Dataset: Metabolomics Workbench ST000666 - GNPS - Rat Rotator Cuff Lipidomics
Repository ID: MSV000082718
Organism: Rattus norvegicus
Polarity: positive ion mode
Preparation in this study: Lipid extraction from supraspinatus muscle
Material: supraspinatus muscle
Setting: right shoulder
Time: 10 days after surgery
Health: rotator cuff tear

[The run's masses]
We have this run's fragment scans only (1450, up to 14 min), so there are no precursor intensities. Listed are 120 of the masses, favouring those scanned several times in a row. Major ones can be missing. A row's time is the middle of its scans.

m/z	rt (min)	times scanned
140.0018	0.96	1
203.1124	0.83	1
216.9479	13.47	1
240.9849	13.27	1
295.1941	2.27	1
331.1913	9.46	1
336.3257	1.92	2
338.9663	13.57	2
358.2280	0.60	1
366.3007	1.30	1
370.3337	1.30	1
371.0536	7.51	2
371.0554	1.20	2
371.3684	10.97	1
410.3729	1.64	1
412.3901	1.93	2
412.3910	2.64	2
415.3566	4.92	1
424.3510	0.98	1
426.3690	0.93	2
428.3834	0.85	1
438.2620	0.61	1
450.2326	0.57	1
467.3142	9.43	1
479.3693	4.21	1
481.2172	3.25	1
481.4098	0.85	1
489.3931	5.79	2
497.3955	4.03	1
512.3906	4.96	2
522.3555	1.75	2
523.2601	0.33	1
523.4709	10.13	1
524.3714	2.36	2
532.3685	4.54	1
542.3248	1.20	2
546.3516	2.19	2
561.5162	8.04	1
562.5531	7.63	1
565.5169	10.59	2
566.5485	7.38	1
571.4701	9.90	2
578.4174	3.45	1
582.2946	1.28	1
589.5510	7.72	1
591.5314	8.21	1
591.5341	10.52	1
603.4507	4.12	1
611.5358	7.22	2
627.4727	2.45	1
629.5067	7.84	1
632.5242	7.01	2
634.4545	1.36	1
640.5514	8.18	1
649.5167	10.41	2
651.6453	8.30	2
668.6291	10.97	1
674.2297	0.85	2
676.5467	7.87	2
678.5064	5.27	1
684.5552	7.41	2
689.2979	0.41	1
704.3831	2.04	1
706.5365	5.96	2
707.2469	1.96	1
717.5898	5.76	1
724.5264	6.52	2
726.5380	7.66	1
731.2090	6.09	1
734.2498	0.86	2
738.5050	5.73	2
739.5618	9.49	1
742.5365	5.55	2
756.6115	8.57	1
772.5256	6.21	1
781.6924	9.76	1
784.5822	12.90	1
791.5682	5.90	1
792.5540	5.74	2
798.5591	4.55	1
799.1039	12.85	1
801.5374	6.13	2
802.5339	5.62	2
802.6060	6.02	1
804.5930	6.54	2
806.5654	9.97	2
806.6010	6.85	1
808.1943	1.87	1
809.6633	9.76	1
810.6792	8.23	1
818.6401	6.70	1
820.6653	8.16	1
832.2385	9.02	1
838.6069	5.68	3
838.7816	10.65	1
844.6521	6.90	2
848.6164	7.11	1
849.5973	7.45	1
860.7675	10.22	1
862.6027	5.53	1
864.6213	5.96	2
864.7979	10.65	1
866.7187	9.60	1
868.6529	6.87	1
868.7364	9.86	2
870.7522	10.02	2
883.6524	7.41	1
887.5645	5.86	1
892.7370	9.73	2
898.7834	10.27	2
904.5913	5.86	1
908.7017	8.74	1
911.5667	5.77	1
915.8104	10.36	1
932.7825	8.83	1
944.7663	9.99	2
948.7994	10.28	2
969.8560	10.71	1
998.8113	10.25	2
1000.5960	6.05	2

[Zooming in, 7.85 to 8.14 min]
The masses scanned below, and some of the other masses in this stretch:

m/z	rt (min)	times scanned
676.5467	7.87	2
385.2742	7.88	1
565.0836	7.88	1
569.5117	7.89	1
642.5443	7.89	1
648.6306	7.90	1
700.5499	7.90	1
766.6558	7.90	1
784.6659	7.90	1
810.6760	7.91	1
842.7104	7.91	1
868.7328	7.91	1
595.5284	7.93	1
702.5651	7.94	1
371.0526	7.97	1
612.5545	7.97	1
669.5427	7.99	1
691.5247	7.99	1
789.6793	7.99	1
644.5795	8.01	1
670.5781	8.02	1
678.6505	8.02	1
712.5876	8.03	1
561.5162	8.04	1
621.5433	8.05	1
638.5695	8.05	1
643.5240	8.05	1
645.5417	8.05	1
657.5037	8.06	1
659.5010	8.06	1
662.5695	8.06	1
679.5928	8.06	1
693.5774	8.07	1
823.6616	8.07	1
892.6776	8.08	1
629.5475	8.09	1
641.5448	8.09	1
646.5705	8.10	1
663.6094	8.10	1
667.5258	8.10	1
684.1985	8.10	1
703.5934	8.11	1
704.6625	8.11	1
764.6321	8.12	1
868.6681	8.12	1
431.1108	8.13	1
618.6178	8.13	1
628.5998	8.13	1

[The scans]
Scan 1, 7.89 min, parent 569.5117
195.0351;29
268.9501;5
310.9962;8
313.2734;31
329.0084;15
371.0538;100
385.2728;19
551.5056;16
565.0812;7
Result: The ion is C35H69O5+. Some main peaks are unassigned, so the spectrum may be mixed.

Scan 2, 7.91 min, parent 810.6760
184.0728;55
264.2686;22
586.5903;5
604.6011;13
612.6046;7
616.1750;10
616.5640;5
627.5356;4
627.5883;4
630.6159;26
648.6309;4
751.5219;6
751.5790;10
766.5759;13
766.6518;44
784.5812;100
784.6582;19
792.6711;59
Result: Neutral losses: H2O to 792.6711, C6H12O6 to 630.6159. No formula scored well. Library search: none.

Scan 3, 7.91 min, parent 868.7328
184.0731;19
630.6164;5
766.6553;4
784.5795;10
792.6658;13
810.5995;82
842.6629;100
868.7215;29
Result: Tentative composition C55H98NO6+. This scan alone may not settle the call. Some main peaks are unassigned, so the spectrum may be mixed.

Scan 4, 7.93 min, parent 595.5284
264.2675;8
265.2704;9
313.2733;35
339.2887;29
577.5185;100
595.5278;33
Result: The ion is C37H71O5+. (p = 1.00). Class: Glycerolipids.
Fragment ions:
  313.2733: C19H37O3+
  339.2887: C21H39O3+
  577.5185: C37H69O4+ loss of H2O
  595.5278: C37H71O5+ (precursor)

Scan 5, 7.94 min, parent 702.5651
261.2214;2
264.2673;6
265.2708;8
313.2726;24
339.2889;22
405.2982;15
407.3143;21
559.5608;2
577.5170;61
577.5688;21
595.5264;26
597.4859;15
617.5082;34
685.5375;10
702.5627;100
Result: Tentative composition C43H76NO6+. This scan alone may not settle the call. (p = 0.74).
Fragment ions:
  261.2214: C18H29O+
  264.2673: C18H34N+
  313.2726: C19H37O3+
  339.2889: C21H39O3+
  405.2982: C25H41O4+
  407.3143: C25H43O4+
  577.5170: C37H69O4+
  577.5688: C42H73+
  597.4859: C39H65O4+
  685.5375: C43H73O6+ loss of NH3
  702.5627: C43H76NO6+ (precursor)

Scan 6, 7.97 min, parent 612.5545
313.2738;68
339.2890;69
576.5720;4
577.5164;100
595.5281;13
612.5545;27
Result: Fragments are those of a diacylglycerol. Mass fits DG 16:0_18:1, C37H70O5, as [M+NH4]+.
Fragment ions:
  313.2738: C19H37O3+
  339.2890: C21H39O3+
  577.5164: C37H69O4+ loss of H2O + NH3
  595.5281: C37H71O5+ loss of NH3
  612.5545: C37H74NO5+ (precursor)

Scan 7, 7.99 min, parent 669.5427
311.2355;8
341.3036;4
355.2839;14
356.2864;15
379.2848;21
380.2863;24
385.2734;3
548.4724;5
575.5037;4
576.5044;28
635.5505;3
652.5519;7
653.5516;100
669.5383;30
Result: The ion is C43H73O5+. This ion alone may not settle the call.

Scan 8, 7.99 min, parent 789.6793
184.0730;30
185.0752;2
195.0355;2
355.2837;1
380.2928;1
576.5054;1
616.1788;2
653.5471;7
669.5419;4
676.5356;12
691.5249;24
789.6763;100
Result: Fragments are those of a sphingomyelin. Mass fits SM 40:0;O2, C45H93N2O6P, as [M+H]+.
Fragment ions:
  184.0730: C5H15NO4P+
  789.6763: C45H94N2O6P+ (precursor)

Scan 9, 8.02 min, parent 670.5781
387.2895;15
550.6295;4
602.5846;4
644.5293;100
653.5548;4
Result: Likely inorganic or metal-containing ion. (p = 0.65)

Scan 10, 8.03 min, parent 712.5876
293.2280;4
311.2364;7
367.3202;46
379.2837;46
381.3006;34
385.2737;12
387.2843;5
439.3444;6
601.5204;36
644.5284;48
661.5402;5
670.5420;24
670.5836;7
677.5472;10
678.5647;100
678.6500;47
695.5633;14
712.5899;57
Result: The ion is C45H78NO5+. (p = 0.91). Class: Glycerolipids. This scan alone may not settle the call.
Fragment ions:
  311.2364: C22H31O+
  367.3202: C23H43O3+
  379.2837: C23H39O4+
  381.3006: C23H41O4+
  385.2737: C25H37O3+
  601.5204: C39H69O4+
  644.5284: C40H70NO5+ loss of C5H8
  670.5420: C42H72NO5+ loss of C3H6
  677.5472: C45H73O4+ loss of H2O + NH3
  695.5633: C45H75O5+ loss of NH3
  712.5899: C45H78NO5+ (precursor)

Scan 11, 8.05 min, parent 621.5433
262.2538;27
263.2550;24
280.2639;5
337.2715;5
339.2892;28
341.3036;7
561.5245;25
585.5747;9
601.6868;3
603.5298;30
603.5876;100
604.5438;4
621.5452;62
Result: Tentative composition C39H73O5+.

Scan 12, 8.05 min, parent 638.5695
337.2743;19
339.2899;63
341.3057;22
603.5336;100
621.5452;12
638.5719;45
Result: [M+NH4]+ of DG 36:2, C39H72O5 (rule-based lipid annotation). Only the total of carbons and double bonds is known.
Fragment ions:
  337.2743: C21H37O3+
  339.2899: C21H39O3+
  341.3057: C21H41O3+
  603.5336: C39H71O4+ loss of H2O + NH3
  621.5452: C39H73O5+ loss of NH3
  638.5719: C39H76NO5+ (precursor)

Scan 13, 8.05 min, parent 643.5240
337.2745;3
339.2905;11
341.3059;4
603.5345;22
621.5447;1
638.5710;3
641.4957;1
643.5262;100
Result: Comes out with scan 12, and together they fit one molecule, C39H72O5, as [M+NH4]+ there and [M+Na]+ here. So this ion is probably C39H72NaO5+.
Fragment ions:
  337.2745: C21H37O3+
  339.2905: C21H39O3+
  341.3059: C21H41O3+
  643.5262: C39H72NaO5+ (precursor)

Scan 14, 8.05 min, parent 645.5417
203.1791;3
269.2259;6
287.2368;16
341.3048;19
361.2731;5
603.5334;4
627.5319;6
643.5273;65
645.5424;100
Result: Tentative composition C41H73O5+.

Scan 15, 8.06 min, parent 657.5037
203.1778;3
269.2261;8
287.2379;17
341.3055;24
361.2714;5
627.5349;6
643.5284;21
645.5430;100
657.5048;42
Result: Tentative composition C39H70NaO6+. This ion alone may not settle the call. Some main peaks are unassigned, so the spectrum may be mixed.

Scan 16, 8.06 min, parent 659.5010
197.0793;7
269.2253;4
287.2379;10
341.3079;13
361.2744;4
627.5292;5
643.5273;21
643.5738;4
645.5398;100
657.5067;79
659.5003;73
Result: Elutes with scan 12, and together they fit one molecule, C39H72O5, as [M+NH4]+ there and [M+K]+ here. So this ion is probably C39H72KO5+.

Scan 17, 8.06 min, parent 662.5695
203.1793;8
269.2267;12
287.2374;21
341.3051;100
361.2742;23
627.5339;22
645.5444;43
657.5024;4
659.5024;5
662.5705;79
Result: The fragments point to diacylglycerol: DG 18:0_20:4, C41H72O5, [M+NH4]+.
Fragment ions:
  203.1793: C15H23+
  269.2267: C20H29+
  287.2374: C20H31O+
  341.3051: C21H41O3+
  361.2742: C23H37O3+
  627.5339: C41H71O4+ loss of H2O + NH3
  645.5444: C41H73O5+ loss of NH3
  662.5705: C41H76NO5+ (precursor)

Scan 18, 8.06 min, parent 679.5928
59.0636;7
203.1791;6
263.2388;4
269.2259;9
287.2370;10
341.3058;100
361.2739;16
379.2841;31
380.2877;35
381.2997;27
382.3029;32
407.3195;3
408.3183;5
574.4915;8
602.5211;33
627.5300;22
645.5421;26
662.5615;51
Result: Tentative composition C41H79N2O5+. This ion alone may not settle the call.

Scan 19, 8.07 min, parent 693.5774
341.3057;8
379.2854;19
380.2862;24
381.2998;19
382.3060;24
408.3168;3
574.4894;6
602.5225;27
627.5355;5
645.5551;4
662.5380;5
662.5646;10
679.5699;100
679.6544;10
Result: Tentative composition C41H77N2O6+. This ion alone may not settle the call. (p = 0.58).
Fragment ions:
  341.3057: C21H41O3+
  379.2854: C23H39O4+
  381.2998: C23H41O4+
  645.5551: C40H73N2O4+ loss of CH4O2
  662.5380: C40H72NO6+ loss of CH5N

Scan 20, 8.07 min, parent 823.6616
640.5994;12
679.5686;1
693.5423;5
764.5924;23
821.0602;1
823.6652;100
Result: [M+Na]+ of SM 41:1;O2, C46H93N2O6P. (p = 0.92).
Fragment ions:
  640.5994: C41H79NNaO2+
  764.5924: C43H84NNaO6P+ loss of C3H9N
  823.6652: C46H93N2NaO6P+ (precursor)

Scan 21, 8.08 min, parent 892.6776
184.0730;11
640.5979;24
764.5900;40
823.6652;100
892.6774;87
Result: Tentative composition C52H95NO8P+.

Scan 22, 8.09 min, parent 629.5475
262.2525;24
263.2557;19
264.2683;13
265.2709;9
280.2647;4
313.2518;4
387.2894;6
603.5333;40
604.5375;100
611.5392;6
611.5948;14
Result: The ion is C41H73O4+. This ion alone may not settle the call.

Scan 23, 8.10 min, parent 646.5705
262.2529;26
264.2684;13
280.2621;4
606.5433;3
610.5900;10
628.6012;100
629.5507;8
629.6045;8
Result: The ion is C41H76NO4+. Some main peaks are unassigned, so the spectrum may be mixed.

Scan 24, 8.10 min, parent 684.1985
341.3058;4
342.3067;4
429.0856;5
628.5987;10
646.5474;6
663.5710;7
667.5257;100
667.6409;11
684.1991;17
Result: Likely siloxane background ion. This scan alone may not settle the call. (p = 0.93)

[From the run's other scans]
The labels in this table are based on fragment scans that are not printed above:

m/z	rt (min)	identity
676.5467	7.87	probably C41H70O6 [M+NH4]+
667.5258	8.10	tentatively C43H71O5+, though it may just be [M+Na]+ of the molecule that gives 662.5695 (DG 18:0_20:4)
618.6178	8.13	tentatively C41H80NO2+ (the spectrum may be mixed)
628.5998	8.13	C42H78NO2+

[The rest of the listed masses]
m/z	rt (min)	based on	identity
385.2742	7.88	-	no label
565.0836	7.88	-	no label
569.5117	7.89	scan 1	probably C35H69O5+ (the spectrum may be mixed)
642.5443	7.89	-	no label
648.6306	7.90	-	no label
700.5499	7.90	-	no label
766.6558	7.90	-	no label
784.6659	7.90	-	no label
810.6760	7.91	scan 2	no label
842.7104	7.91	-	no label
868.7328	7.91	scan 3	tentatively C55H98NO6+ (the spectrum may be mixed)
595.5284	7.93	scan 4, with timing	probably [M+H]+ of the molecule that gives 612.5545 (DG 16:0_18:1)
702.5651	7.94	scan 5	tentatively C43H76NO6+
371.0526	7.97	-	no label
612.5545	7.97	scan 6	DG 16:0_18:1, C37H70O5 [M+NH4]+
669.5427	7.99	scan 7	probably C43H73O5+
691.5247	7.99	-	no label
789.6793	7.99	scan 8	SM 40:0;O2, C45H93N2O6P [M+H]+
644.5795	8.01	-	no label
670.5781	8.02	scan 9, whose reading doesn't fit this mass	no label
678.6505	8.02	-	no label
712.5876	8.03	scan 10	probably C45H78NO5+
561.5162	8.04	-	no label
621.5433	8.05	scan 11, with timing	probably [M+H]+ of the molecule that gives 638.5695 (DG 36:2)
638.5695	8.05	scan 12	DG 36:2, C39H72O5 [M+NH4]+
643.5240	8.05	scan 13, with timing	probably [M+Na]+ of the molecule that gives 638.5695 (DG 36:2)
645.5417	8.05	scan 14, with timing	probably [M+H]+ of the molecule that gives 662.5695 (DG 18:0_20:4)
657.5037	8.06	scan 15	tentatively C39H70NaO6+ (the spectrum may be mixed)
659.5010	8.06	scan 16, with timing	probably [M+K]+ of the molecule that gives 638.5695 (DG 36:2)
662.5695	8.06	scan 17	DG 18:0_20:4, C41H72O5 [M+NH4]+
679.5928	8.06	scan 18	tentatively C41H79N2O5+
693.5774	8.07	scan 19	tentatively C41H77N2O6+
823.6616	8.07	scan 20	SM 41:1;O2, C46H93N2O6P [M+Na]+
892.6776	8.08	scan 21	tentatively C52H95NO8P+
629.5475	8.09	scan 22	probably C41H73O4+
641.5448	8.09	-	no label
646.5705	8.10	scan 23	probably C41H76NO4+ (the spectrum may be mixed)
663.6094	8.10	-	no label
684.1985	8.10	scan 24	probably a siloxane background ion
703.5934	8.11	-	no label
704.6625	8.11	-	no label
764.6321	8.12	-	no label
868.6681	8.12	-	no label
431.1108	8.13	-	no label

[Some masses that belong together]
- At 7.97 min, 2 masses probably come from one molecule, DG 16:0_18:1 (C37H70O5): 612.5545 [M+NH4]+ and 595.5284 [M+H]+.
- At 8.05 min, 4 masses probably come from one molecule, DG 36:2 (C39H72O5): 638.5695 [M+NH4]+, 621.5433 [M+H]+, 643.5240 [M+Na]+ and 659.5010 [M+K]+.
- At 8.06 min, 2 masses probably come from one molecule, DG 18:0_20:4 (C41H72O5): 662.5695 [M+NH4]+ and 645.5417 [M+H]+.